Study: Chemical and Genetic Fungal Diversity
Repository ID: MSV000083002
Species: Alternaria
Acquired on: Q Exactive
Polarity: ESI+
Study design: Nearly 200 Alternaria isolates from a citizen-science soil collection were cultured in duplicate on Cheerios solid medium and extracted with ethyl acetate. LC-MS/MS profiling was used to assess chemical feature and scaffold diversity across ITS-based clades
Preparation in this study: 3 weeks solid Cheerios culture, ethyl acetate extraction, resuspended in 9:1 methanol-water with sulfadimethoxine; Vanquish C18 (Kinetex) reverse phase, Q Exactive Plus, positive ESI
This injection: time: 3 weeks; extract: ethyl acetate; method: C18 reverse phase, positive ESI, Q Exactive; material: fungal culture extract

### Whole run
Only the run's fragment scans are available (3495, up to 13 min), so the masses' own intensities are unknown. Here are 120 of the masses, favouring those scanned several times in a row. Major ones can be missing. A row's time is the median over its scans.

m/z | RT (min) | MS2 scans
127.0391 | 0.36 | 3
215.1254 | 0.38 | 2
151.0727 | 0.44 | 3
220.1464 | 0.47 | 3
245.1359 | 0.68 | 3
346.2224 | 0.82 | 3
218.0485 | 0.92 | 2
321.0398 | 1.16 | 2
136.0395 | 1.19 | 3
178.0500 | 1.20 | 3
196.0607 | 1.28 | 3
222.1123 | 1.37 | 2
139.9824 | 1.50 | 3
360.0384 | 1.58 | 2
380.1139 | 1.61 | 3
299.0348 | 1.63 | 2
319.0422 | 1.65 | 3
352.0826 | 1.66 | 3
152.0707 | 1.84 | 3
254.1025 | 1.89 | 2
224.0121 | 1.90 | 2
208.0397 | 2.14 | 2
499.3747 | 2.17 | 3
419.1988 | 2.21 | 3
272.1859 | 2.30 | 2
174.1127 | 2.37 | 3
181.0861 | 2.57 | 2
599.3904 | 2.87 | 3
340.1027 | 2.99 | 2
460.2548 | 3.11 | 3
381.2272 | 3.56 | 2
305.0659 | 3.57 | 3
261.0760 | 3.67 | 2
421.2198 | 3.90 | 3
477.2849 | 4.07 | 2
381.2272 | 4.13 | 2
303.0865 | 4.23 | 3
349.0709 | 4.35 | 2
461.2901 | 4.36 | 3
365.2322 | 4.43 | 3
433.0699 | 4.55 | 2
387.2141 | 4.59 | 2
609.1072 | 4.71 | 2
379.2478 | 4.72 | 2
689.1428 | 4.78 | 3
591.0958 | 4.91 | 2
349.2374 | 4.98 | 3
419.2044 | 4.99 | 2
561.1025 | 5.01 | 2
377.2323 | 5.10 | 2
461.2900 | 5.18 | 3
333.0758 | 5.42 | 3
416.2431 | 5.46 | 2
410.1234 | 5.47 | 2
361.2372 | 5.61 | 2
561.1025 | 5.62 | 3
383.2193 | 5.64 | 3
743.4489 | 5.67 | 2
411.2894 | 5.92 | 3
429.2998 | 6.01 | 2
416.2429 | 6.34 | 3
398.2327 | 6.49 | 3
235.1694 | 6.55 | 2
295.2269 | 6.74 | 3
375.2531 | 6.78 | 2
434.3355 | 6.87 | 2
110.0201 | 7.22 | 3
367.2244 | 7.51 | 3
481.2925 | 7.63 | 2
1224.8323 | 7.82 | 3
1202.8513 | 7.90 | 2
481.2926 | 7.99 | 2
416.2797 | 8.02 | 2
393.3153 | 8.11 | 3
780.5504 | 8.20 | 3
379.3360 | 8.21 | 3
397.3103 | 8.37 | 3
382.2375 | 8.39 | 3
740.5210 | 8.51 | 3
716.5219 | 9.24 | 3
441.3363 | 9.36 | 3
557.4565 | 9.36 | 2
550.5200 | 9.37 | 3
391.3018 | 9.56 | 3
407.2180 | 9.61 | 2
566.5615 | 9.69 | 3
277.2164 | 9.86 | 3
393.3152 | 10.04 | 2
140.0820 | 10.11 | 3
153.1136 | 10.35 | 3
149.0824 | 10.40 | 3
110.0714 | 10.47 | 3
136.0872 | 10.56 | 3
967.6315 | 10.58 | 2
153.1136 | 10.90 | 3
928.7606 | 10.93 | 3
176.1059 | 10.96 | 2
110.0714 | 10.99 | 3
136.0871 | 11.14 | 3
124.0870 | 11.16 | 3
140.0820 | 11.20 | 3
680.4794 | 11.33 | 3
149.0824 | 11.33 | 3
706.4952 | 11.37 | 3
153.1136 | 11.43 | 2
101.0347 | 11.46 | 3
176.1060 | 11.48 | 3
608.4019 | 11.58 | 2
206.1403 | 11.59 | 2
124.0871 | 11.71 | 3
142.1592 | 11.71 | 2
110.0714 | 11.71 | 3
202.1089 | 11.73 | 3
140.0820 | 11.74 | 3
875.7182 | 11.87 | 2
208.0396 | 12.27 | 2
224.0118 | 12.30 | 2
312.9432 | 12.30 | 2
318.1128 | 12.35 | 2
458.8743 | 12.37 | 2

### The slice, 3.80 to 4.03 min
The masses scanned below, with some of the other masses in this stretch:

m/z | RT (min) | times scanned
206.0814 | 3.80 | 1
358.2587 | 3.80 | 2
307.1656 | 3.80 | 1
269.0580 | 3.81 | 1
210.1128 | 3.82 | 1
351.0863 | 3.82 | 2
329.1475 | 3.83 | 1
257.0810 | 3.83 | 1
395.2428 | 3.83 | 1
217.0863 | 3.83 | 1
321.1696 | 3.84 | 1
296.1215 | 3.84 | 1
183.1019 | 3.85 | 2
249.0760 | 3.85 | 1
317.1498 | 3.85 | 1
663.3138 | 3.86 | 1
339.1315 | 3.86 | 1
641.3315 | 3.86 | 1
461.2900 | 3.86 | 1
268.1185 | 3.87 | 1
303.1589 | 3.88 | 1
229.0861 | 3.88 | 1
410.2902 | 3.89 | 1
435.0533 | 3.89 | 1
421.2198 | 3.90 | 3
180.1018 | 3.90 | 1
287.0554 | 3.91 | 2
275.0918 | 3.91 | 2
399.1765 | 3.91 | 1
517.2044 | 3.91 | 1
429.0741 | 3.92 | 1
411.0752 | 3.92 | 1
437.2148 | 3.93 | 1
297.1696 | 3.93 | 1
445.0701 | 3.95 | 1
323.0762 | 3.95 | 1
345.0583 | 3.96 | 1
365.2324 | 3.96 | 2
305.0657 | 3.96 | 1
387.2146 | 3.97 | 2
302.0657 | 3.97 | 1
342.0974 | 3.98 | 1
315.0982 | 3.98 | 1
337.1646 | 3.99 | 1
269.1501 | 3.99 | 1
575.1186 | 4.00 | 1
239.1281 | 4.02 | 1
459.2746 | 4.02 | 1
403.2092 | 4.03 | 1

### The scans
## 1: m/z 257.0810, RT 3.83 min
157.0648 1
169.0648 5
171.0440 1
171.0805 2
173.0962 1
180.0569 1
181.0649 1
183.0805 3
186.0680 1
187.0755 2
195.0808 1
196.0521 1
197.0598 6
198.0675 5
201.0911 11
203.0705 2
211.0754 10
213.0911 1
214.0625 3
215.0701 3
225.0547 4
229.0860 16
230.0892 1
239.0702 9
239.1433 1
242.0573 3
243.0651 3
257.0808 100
Ion formula C15H13O4+; adduct and structure open. May be an in-source fragment. Confidence 1.00.
Fragment ions:
- m/z 257.0808 C15H13O4+ (precursor)
- m/z 243.0651 C14H11O4+ (CH2 lost)
- m/z 242.0573 C14H10O4+•
- m/z 239.0702 C15H11O3+ (H2O lost)
- m/z 229.0860 C14H13O3+ (CO lost)
- m/z 225.0547 C14H9O3+ (CH4O lost)
- m/z 215.0701 C13H11O3+ (C2H2O lost)
- m/z 214.0625 C13H10O3+•
- m/z 213.0911 C14H13O2+ (CO2 lost)
- m/z 211.0754 C14H11O2+ (CH2O2 lost)
- m/z 203.0705 C12H11O3+ (C3H2O lost)
- m/z 201.0911 C13H13O2+ (C2O2 lost)
- m/z 198.0675 C13H10O2+•
- m/z 197.0598 C13H9O2+ (C2H4O2 lost)
- m/z 195.0808 C14H11O+ (CH2O3 lost)
- m/z 187.0755 C12H11O2+ (C3H2O2 lost)
- m/z 183.0805 C13H11O+ (C2H2O3 lost)
- m/z 181.0649 C13H9O+ (C2H4O3 lost)
- m/z 173.0962 C12H13O+ (C3O3 lost)
- m/z 171.0805 C12H11O+ (C3H2O3 lost)
- m/z 171.0440 C11H7O2+ (C4H6O2 lost)
- m/z 169.0648 C12H9O+ (C3H4O3 lost)
- m/z 157.0648 C11H9O+ (C4H4O3 lost)

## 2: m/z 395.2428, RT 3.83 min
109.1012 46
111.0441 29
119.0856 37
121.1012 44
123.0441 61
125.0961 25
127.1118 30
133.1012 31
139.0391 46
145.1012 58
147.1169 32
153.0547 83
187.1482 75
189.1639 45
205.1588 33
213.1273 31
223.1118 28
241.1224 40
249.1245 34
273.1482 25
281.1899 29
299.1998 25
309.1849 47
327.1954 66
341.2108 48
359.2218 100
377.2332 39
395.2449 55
Ion formula C22H35O6+; adduct and structure open. Confidence 0.99. Likely class: Prenol lipids.
Fragment ions:
- m/z 395.2449 C22H35O6+ (precursor)
- m/z 377.2332 C22H33O5+ (H2O lost)
- m/z 359.2218 C22H31O4+ (2 H2O lost)
- m/z 341.2108 C22H29O3+ (3 H2O lost)
- m/z 327.1954 C21H27O3+
- m/z 309.1849 C21H25O2+
- m/z 299.1998 C20H27O2+
- m/z 281.1899 C20H25O+
- m/z 213.1273 C15H17O+
- m/z 205.1588 C14H21O+ (C8H14O5 lost)
- m/z 189.1639 C14H21+
- m/z 187.1482 C14H19+
- m/z 153.0547 C8H9O3+
- m/z 147.1169 C11H15+
- m/z 145.1012 C11H13+
- m/z 139.0391 C7H7O3+
- m/z 133.1012 C10H13+
- m/z 127.1118 C8H15O+
- m/z 125.0961 C8H13O+
- m/z 123.0441 C7H7O2+
- m/z 119.0856 C9H11+
- m/z 111.0441 C6H7O2+
- m/z 109.1012 C8H13+

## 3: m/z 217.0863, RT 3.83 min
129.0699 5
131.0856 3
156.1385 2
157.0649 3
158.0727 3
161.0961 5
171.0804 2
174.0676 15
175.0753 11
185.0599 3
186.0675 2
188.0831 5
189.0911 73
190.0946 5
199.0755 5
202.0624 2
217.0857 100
Ion formula C13H13O3+; adduct and structure open. Confidence 1.00.
Fragment ions:
- m/z 217.0857 C13H13O3+ (precursor)
- m/z 199.0755 C13H11O2+ (H2O lost)
- m/z 189.0911 C12H13O2+ (CO lost)
- m/z 175.0753 C11H11O2+ (C2H2O lost)
- m/z 174.0676 C11H10O2+•
- m/z 161.0961 C11H13O+ (C2O2 lost)
- m/z 157.0649 C11H9O+ (C2H4O2 lost)
- m/z 129.0699 C10H9+ (C3H4O3 lost)

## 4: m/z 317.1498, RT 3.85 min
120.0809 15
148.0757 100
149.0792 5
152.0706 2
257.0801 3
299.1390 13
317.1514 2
Ion formula probably C17H21N2O4+. Confidence 0.81.
Fragment ions:
- m/z 317.1514 C17H21N2O4+ (precursor)
- m/z 299.1390 C17H19N2O3+ (H2O lost)
- m/z 148.0757 C9H10NO+ (C8H11NO3 lost)
- m/z 120.0809 C8H10N+ (C9H11NO4 lost)

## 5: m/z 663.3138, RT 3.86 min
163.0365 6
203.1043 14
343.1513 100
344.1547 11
Ion formula C36H48NaO10+; adduct and structure open. Confidence 0.92.
Fragment ions:
- m/z 343.1513 C18H24NaO5+
- m/z 203.1043 C11H16NaO2+
- m/z 163.0365 C7H8NaO3+

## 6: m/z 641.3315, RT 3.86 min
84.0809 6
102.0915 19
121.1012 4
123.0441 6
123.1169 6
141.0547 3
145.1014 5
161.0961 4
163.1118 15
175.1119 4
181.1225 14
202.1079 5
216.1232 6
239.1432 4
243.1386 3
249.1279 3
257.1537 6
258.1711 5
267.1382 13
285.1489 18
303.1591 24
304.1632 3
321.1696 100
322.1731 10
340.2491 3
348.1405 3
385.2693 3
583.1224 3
Ion formula C36H49O10+; adduct and structure open. Confidence 0.93.
Fragment ions:
- m/z 321.1696 C18H25O5+
- m/z 303.1591 C18H23O4+
- m/z 285.1489 C18H21O3+
- m/z 267.1382 C18H19O2+
- m/z 257.1537 C17H21O2+
- m/z 181.1225 C11H17O2+
- m/z 163.1118 C11H15O+
- m/z 161.0961 C11H13O+
- m/z 145.1014 C11H13+
- m/z 123.1169 C9H15+
- m/z 123.0441 C7H7O2+

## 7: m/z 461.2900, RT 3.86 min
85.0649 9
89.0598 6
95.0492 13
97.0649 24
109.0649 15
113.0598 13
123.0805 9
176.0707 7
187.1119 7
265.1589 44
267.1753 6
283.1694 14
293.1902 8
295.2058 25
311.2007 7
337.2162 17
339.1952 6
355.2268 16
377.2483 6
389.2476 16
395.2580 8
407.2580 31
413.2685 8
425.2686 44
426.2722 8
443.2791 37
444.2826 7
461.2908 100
Likely formula C27H40O6 ([M+H]+, ion C27H41O6+). Confidence 0.83.
Fragment ions:
- m/z 461.2908 C27H41O6+ (precursor)
- m/z 443.2791 C27H39O5+ (H2O lost)
- m/z 425.2686 C27H37O4+ (2 H2O lost)
- m/z 413.2685 C26H37O4+ (CH4O2 lost)
- m/z 407.2580 C27H35O3+ (3 H2O lost)
- m/z 395.2580 C26H35O3+
- m/z 389.2476 C27H33O2+
- m/z 377.2483 C26H33O2+
- m/z 355.2268 C23H31O3+ (C4H10O3 lost)
- m/z 311.2007 C21H27O2+ (C6H14O4 lost)
- m/z 295.2058 C21H27O+ (C6H14O5 lost)
- m/z 283.1694 C19H23O2+ (C8H18O4 lost)
- m/z 267.1753 C19H23O+ (C8H18O5 lost)
- m/z 187.1119 C13H15O+
- m/z 123.0805 C8H11O+
- m/z 113.0598 C6H9O2+
- m/z 109.0649 C7H9O+
- m/z 97.0649 C6H9O+
- m/z 95.0492 C6H7O+
- m/z 85.0649 C5H9O+

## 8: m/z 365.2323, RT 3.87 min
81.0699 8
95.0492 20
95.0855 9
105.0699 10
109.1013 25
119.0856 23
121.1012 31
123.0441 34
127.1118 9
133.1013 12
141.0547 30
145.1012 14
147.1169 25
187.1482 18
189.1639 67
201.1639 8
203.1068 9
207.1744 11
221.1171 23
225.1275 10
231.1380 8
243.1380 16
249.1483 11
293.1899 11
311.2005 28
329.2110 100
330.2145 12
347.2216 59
Ion formula C21H33O5+; adduct and structure open. Confidence 1.00.
Fragment ions:
- m/z 347.2216 C21H31O4+ (H2O lost)
- m/z 329.2110 C21H29O3+ (2 H2O lost)
- m/z 311.2005 C21H27O2+ (3 H2O lost)
- m/z 293.1899 C21H25O+
- m/z 249.1483 C15H21O3+ (C6H12O2 lost)
- m/z 231.1380 C15H19O2+ (C6H14O3 lost)
- m/z 221.1171 C13H17O3+ (C8H16O2 lost)
- m/z 207.1744 C14H23O+ (C7H10O4 lost)
- m/z 203.1068 C13H15O2+ (C8H18O3 lost)
- m/z 201.1639 C15H21+ (C6H12O5 lost)
- m/z 189.1639 C14H21+ (C7H12O5 lost)
- m/z 187.1482 C14H19+ (C7H14O5 lost)
- m/z 147.1169 C11H15+
- m/z 145.1012 C11H13+
- m/z 141.0547 C7H9O3+
- m/z 133.1013 C10H13+
- m/z 127.1118 C8H15O+
- m/z 123.0441 C7H7O2+
- m/z 119.0856 C9H11+
- m/z 109.1013 C8H13+
- m/z 105.0699 C8H9+
- m/z 95.0855 C7H11+
- m/z 95.0492 C6H7O+
- m/z 81.0699 C6H9+

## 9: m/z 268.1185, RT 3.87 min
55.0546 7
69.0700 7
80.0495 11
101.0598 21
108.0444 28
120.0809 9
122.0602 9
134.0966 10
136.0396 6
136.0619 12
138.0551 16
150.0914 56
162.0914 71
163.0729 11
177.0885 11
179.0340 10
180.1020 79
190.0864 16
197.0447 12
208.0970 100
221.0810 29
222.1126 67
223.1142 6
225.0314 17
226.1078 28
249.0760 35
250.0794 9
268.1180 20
Likely formula C13H17NO5 ([M+H]+, ion C13H18NO5+). Confidence 0.97.
Chance of each structure for C13H17NO5 [M+H]+:
- CC(=O)OCc1ccc(C=O)n1CCCCC(=O)O (in silico) (9%)
- CC(=O)OCC(=O)c1cccn1CC(C)OC(C)=O (3%)
- not listed (88%)
Fragment ions:
- m/z 268.1180 C13H18NO5+ (precursor)
- m/z 226.1078 C11H16NO4+ (C2H2O lost)
- m/z 222.1126 C12H16NO3+ (CH2O2 lost)
- m/z 221.0810 C12H13O4+ (CH5NO lost)
- m/z 208.0970 C11H14NO3+ (C2H4O2 lost)
- m/z 197.0447 C9H9O5+ (C4H9N lost)
- m/z 190.0864 C11H12NO2+ (C2H6O3 lost)
- m/z 180.1020 C10H14NO2+ (C3H4O3 lost)
- m/z 179.0340 C9H7O4+ (C4H11NO lost)
- m/z 162.0914 C10H12NO+ (C3H6O4 lost)
- m/z 150.0914 C9H12NO+ (C4H6O4 lost)
- m/z 138.0551 C7H8NO2+ (C6H10O3 lost)
- m/z 136.0396 C7H6NO2+ (C6H12O3 lost)
- m/z 134.0966 C9H12N+ (C4H6O5 lost)
- m/z 122.0602 C7H8NO+ (C6H10O4 lost)
- m/z 120.0809 C8H10N+ (C5H8O5 lost)
- m/z 108.0444 C6H6NO+ (C7H12O4 lost)
- m/z 101.0598 C5H9O2+ (C8H9NO3 lost)
- m/z 80.0495 C5H6N+ (C8H12O5 lost)
- m/z 69.0700 C5H9+ (C8H9NO5 lost)
- m/z 55.0546 C4H7+

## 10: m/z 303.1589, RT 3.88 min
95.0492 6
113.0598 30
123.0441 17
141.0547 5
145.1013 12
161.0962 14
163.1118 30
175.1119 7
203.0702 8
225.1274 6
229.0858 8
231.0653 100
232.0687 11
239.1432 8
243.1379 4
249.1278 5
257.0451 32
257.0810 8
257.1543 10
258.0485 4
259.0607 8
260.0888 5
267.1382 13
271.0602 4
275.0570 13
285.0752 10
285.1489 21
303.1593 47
Ion formula C18H23O4+; adduct and structure open. Confidence 1.00.
Fragment ions:
- m/z 303.1593 C18H23O4+ (precursor)
- m/z 285.1489 C18H21O3+ (H2O lost)
- m/z 267.1382 C18H19O2+ (2 H2O lost)
- m/z 257.1543 C17H21O2+ (CH2O2 lost)
- m/z 249.1278 C18H17O+ (3 H2O lost)
- m/z 239.1432 C17H19O+ (CH2O2 + H2O lost)
- m/z 231.0653 C13H11O4+ (C5H12 lost)
- m/z 229.0858 C14H13O3+ (C4H10O lost)
- m/z 225.1274 C16H17O+ (C2H6O3 lost)
- m/z 203.0702 C12H11O3+ (C6H12O lost)
- m/z 175.1119 C12H15O+ (C6H8O3 lost)
- m/z 163.1118 C11H15O+ (C7H8O3 lost)
- m/z 161.0962 C11H13O+ (C7H10O3 lost)
- m/z 145.1013 C11H13+ (C7H10O4 lost)
- m/z 141.0547 C7H9O3+ (C11H14O lost)
- m/z 123.0441 C7H7O2+ (C11H16O2 lost)
- m/z 113.0598 C6H9O2+ (C12H14O2 lost)
- m/z 95.0492 C6H7O+

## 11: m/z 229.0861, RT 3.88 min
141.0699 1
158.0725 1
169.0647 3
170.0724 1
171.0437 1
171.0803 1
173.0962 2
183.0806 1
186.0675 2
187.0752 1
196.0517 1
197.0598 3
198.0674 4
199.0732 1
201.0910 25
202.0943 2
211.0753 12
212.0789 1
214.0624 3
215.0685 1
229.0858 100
Ion formula C14H13O3+; adduct and structure open. Confidence 1.00.
Fragment ions:
- m/z 229.0858 C14H13O3+ (precursor)
- m/z 214.0624 C13H10O3+•
- m/z 211.0753 C14H11O2+ (H2O lost)
- m/z 201.0910 C13H13O2+ (CO lost)
- m/z 198.0674 C13H10O2+•
- m/z 197.0598 C13H9O2+ (CH4O lost)
- m/z 187.0752 C12H11O2+ (C2H2O lost)
- m/z 183.0806 C13H11O+ (CH2O2 lost)
- m/z 173.0962 C12H13O+ (C2O2 lost)
- m/z 169.0647 C12H9O+ (C2H4O2 lost)
- m/z 141.0699 C11H9+ (C3H4O3 lost)

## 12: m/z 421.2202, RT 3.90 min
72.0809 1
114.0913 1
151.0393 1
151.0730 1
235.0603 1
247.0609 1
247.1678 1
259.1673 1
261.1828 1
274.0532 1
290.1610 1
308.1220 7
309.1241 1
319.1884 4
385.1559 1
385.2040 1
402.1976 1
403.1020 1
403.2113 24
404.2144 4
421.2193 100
Likely formula C21H34O7 ([M+Na]+, ion C21H34NaO7+).

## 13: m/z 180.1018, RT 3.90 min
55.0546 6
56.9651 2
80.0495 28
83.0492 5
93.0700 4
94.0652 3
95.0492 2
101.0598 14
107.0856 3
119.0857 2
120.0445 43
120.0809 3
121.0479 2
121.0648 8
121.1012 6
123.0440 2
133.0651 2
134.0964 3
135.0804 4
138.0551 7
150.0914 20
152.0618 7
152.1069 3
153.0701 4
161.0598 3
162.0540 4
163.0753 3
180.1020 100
Ion formula C10H14NO2+; adduct and structure open. Confidence 0.99.
Fragment ions:
- m/z 180.1020 C10H14NO2+ (precursor)
- m/z 163.0753 C10H11O2+ (NH3 lost)
- m/z 152.1069 C9H14NO+ (CO lost)
- m/z 150.0914 C9H12NO+ (CH2O lost)
- m/z 138.0551 C7H8NO2+ (C3H6 lost)
- m/z 135.0804 C9H11O+ (CH3NO lost)
- m/z 134.0964 C9H12N+ (CH2O2 lost)
- m/z 133.0651 C9H9O+ (CH5NO lost)
- m/z 123.0440 C7H7O2+ (C3H7N lost)
- m/z 121.0648 C8H9O+ (C2H5NO lost)
- m/z 120.0809 C8H10N+ (C2H4O2 lost)
- m/z 120.0445 C7H6NO+ (C3H8O lost)
- m/z 119.0857 C9H11+ (CH3NO2 lost)
- m/z 107.0856 C8H11+ (C2H3NO2 lost)
- m/z 101.0598 C5H9O2+ (C5H5N lost)
- m/z 95.0492 C6H7O+ (C4H7NO lost)
- m/z 94.0652 C6H8N+ (C4H6O2 lost)
- m/z 93.0700 C7H9+ (C3H5NO2 lost)
- m/z 83.0492 C5H7O+ (C5H7NO lost)
- m/z 80.0495 C5H6N+ (C5H8O2 lost)
- m/z 55.0546 C4H7+ (C6H7NO2 lost)

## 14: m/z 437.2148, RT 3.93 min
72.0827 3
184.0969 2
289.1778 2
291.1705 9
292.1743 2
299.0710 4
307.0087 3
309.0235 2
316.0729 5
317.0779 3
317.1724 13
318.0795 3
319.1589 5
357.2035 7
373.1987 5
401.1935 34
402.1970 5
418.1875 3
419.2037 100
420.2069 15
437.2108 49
Likely formula C21H34O8 ([M+Na]+, ion C21H34NaO8+). Confidence 0.95.
Fragment ions:
- m/z 437.2108 C21H34NaO8+ (precursor)
- m/z 419.2037 C21H32NaO7+ (H2O lost)
- m/z 373.1987 C20H30NaO5+ (CH2O2 + H2O lost)
- m/z 357.2035 C20H30NaO4+ (CH4O4 lost)
- m/z 317.1724 C17H26NaO4+ (C4H8O4 lost)

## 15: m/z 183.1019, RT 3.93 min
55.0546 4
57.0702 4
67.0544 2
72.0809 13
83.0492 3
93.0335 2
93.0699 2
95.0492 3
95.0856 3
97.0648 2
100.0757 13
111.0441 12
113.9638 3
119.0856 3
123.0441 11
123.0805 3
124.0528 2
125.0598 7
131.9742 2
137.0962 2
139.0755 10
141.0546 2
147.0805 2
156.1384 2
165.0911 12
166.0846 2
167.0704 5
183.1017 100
Ion formula C10H15O3+; adduct and structure open. Confidence 0.98.
Fragment ions:
- m/z 183.1017 C10H15O3+ (precursor)
- m/z 167.0704 C9H11O3+ (CH4 lost)
- m/z 165.0911 C10H13O2+ (H2O lost)
- m/z 147.0805 C10H11O+ (2 H2O lost)
- m/z 141.0546 C7H9O3+ (C3H6 lost)
- m/z 139.0755 C8H11O2+ (C2H4O lost)
- m/z 137.0962 C9H13O+ (CH2O2 lost)
- m/z 125.0598 C7H9O2+ (C3H6O lost)
- m/z 124.0528 C7H8O2+•
- m/z 123.0805 C8H11O+ (C2H4O2 lost)
- m/z 123.0441 C7H7O2+ (C3H8O lost)
- m/z 119.0856 C9H11+ (CH2O2 + H2O lost)
- m/z 111.0441 C6H7O2+ (C4H8O lost)
- m/z 97.0648 C6H9O+ (C4H6O2 lost)
- m/z 95.0856 C7H11+ (C3H4O3 lost)
- m/z 95.0492 C6H7O+ (C4H8O2 lost)
- m/z 93.0699 C7H9+ (C3H6O3 lost)
- m/z 93.0335 C6H5O+ (C4H10O2 lost)
- m/z 83.0492 C5H7O+ (C5H8O2 lost)
- m/z 67.0544 C5H7+ (C5H8O3 lost)
- m/z 57.0702 C4H9+ (C6H6O3 lost)
- m/z 55.0546 C4H7+ (C6H8O3 lost)

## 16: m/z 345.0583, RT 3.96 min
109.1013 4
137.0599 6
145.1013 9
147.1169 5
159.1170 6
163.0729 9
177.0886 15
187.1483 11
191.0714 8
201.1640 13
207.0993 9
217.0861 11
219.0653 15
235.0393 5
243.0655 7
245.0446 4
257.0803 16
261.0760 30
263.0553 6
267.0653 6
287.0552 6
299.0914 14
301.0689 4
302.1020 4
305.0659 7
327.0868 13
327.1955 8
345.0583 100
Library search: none. No confident formula. Mass differences fit CO2 to 301.0689. Low-mass fragments fit 137.0599 C8H9O2+, 109.1013 C8H13+.

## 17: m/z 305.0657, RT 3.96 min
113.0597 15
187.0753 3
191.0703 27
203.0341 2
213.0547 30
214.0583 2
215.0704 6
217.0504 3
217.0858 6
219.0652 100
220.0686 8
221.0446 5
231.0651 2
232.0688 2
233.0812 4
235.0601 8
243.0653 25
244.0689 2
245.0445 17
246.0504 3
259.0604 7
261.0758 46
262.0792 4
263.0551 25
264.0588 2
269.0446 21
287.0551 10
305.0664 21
Ion formula C15H13O7+; adduct and structure open. Confidence 1.00.
Fragment ions:
- m/z 305.0664 C15H13O7+ (precursor)
- m/z 287.0551 C15H11O6+ (H2O lost)
- m/z 269.0446 C15H9O5+ (2 H2O lost)
- m/z 263.0551 C13H11O6+ (C2H2O lost)
- m/z 261.0758 C14H13O5+ (CO2 lost)
- m/z 259.0604 C14H11O5+ (CH2O2 lost)
- m/z 245.0445 C13H9O5+ (C2H4O2 lost)
- m/z 243.0653 C14H11O4+ (CH2O3 lost)
- m/z 235.0601 C12H11O5+ (C3H2O2 lost)
- m/z 221.0446 C11H9O5+ (C4H4O2 lost)
- m/z 219.0652 C12H11O4+ (C3H2O3 lost)
- m/z 217.0858 C13H13O3+ (C2O4 lost)
- m/z 215.0704 C13H11O3+ (C2H2O4 lost)
- m/z 213.0547 C13H9O3+ (C2H4O4 lost)
- m/z 191.0703 C11H11O3+ (C4H2O4 lost)

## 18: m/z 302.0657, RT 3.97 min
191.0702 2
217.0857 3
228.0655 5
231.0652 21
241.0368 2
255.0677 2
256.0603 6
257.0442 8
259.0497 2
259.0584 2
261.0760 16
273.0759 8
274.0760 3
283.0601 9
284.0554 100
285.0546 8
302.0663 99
Likely formula C15H11NO6 ([M+H]+, ion C15H12NO6+). Confidence 0.96.
Fragment ions:
- m/z 302.0663 C15H12NO6+ (precursor)
- m/z 284.0554 C15H10NO5+ (H2O lost)
- m/z 257.0442 C14H9O5+ (CH3NO lost)
- m/z 256.0603 C14H10NO4+ (CH2O2 lost)
- m/z 231.0652 C13H11O4+ (C2HNO2 lost)
- m/z 228.0655 C13H10NO3+ (C2H2O3 lost)

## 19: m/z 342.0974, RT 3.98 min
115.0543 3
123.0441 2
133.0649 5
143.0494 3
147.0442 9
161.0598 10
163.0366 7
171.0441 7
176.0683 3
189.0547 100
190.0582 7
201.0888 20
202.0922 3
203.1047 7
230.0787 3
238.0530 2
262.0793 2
Ion formula C18H16NO6+; adduct and structure open. Confidence 1.00. Likely class: Benzene and substituted derivatives.
Fragment ions:
- m/z 189.0547 C11H9O3+ (C7H7NO3 lost)
- m/z 171.0441 C11H7O2+ (C7H9NO4 lost)
- m/z 161.0598 C10H9O2+ (C8H7NO4 lost)
- m/z 147.0442 C9H7O2+ (C9H9NO4 lost)
- m/z 133.0649 C9H9O+

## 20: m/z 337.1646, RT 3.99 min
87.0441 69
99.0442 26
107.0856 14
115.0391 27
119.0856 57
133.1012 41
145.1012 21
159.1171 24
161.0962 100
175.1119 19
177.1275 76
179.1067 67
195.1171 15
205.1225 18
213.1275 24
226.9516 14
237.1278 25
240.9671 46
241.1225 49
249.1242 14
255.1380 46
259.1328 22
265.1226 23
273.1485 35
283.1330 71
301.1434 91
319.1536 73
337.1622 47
Likely formula C18H24O6 ([M+H]+, ion C18H25O6+). Confidence 0.75.
Chance of each structure for C18H24O6 [M+H]+:
- Dihydrotetrodecamycin, CC1OC(=O)C2=C1OC1C(O)C3(O)CCCCC3C(C)(C2=O)C1C (5%)
- CC(CCC(=O)O)C1=CCC2(C)OC3=C(CC12)C(=O)C(O)CC3O (in silico) (3%)
- not listed (92%)
Fragment ions:
- m/z 337.1622 C18H25O6+ (precursor)
- m/z 319.1536 C18H23O5+ (H2O lost)
- m/z 301.1434 C18H21O4+ (2 H2O lost)
- m/z 283.1330 C18H19O3+ (3 H2O lost)
- m/z 273.1485 C17H21O3+ (CH2O2 + H2O lost)
- m/z 265.1226 C18H17O2+
- m/z 259.1328 C16H19O3+ (C2H6O3 lost)
- m/z 255.1380 C17H19O2+
- m/z 241.1225 C16H17O2+
- m/z 237.1278 C17H17O+
- m/z 213.1275 C15H17O+ (C3H8O5 lost)
- m/z 205.1225 C13H17O2+ (C5H8O4 lost)
- m/z 195.1171 C15H15+
- m/z 179.1067 C11H15O2+ (C7H10O4 lost)
- m/z 177.1275 C12H17O+ (C6H8O5 lost)
- m/z 175.1119 C12H15O+ (C6H10O5 lost)
- m/z 161.0962 C11H13O+ (C7H12O5 lost)
- m/z 159.1171 C12H15+ (C6H10O6 lost)
- m/z 145.1012 C11H13+ (C7H12O6 lost)
- m/z 133.1012 C10H13+
- m/z 119.0856 C9H11+
- m/z 115.0391 C5H7O3+
- m/z 107.0856 C8H11+
- m/z 99.0442 C5H7O2+
- m/z 87.0441 C4H7O2+

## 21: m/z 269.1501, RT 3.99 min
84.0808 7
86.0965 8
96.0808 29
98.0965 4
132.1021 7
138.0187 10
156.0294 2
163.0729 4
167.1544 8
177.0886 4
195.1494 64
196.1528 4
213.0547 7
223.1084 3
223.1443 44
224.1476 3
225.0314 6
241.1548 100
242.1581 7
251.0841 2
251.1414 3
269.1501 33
Ion formula C13H21N2O4+; adduct and structure open. Confidence 0.97.
Fragment ions:
- m/z 269.1501 C13H21N2O4+ (precursor)
- m/z 241.1548 C12H21N2O3+ (CO lost)
- m/z 223.1443 C12H19N2O2+ (CH2O2 lost)
- m/z 195.1494 C11H19N2O+ (C2H2O3 lost)
- m/z 167.1544 C10H19N2+ (C3H2O4 lost)
- m/z 138.0187 C6H4NO3+ (C7H17NO lost)
- m/z 132.1021 C6H14NO2+ (C7H7NO2 lost)
- m/z 96.0808 C6H10N+ (C7H11NO4 lost)
- m/z 86.0965 C5H12N+ (C8H9NO4 lost)
- m/z 84.0808 C5H10N+ (C8H11NO4 lost)

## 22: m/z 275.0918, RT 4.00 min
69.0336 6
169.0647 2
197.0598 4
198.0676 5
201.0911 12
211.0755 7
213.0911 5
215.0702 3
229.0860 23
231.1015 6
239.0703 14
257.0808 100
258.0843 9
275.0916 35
Ion formula C15H15O5+; adduct and structure open. Confidence 1.00. Likely class: Benzopyrans.
Fragment ions:
- m/z 275.0916 C15H15O5+ (precursor)
- m/z 257.0808 C15H13O4+ (H2O lost)
- m/z 239.0703 C15H11O3+ (2 H2O lost)
- m/z 231.1015 C14H15O3+ (CO2 lost)
- m/z 229.0860 C14H13O3+ (CH2O2 lost)
- m/z 213.0911 C14H13O2+ (CH2O3 lost)
- m/z 211.0755 C14H11O2+ (CH2O2 + H2O lost)
- m/z 201.0911 C13H13O2+ (C2H2O3 lost)
- m/z 69.0336 C4H5O+

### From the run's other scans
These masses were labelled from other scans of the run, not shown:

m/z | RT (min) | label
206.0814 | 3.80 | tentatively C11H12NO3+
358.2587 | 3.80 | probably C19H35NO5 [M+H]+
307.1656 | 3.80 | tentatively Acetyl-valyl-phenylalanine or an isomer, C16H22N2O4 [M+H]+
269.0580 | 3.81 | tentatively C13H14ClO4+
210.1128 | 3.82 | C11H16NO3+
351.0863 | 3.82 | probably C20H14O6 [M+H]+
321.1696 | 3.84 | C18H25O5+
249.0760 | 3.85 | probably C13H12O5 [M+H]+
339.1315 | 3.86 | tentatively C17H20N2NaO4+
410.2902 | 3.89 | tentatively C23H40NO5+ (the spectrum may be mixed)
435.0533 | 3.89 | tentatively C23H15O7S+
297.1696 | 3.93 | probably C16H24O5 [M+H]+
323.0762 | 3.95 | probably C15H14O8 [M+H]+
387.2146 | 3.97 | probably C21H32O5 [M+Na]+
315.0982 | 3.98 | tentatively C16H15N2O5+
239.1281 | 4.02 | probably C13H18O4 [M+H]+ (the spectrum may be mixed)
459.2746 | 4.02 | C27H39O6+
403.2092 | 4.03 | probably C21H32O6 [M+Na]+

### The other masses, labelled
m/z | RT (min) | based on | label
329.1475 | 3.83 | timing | probably [M+Na]+ of the molecule that gives 307.1656 (tentatively Acetyl-valyl-phenylalanine or an isomer)
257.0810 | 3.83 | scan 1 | C15H13O4+
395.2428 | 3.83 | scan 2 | C22H35O6+
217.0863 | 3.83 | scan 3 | C13H13O3+
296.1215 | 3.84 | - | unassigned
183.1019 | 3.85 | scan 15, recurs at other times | C10H15O3+ (perhaps background, or a peak's tail)
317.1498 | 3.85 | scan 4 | tentatively C17H21N2O4+
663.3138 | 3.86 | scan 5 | C36H48NaO10+
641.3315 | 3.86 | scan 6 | C36H49O10+
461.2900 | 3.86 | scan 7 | probably C27H40O6 [M+H]+
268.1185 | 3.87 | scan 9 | probably C13H17NO5 [M+H]+
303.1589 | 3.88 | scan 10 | C18H23O4+
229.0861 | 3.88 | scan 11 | C14H13O3+
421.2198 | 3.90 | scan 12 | probably C21H34O7 [M+Na]+
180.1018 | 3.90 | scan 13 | C10H14NO2+
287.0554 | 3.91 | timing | probably [M+H-2H2O]+ of the molecule that gives 323.0762 (C15H14O8)
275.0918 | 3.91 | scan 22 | C15H15O5+
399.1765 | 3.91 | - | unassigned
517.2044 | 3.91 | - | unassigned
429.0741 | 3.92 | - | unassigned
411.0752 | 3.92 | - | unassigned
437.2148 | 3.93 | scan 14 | probably C21H34O8 [M+Na]+
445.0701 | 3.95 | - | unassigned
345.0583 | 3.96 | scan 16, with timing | probably [M+Na]+ of the molecule that gives 323.0762 (C15H14O8)
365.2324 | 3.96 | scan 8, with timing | probably [M+H]+ of the molecule that gives 387.2146 (C21H32O5)
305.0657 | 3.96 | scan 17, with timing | probably [M+H-H2O]+ of the molecule that gives 323.0762 (C15H14O8)
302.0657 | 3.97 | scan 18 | probably C15H11NO6 [M+H]+
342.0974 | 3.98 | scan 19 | C18H16NO6+
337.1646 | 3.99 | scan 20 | probably C18H24O6 [M+H]+
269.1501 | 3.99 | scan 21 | C13H21N2O4+
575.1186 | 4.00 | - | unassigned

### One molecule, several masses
- At 3.80 min, 2 masses probably come from one molecule, tentatively Acetyl-valyl-phenylalanine or an isomer (C16H22N2O4): 307.1656 [M+H]+ and 329.1475 [M+Na]+.
- At 3.95 min, 4 masses probably come from one molecule, C15H14O8: 323.0762 [M+H]+, 345.0583 [M+Na]+, 305.0657 [M+H-H2O]+ and 287.0554 [M+H-2H2O]+.
- At 3.97 min, 2 masses probably come from one molecule, C21H32O5: 387.2146 [M+Na]+ and 365.2324 [M+H]+.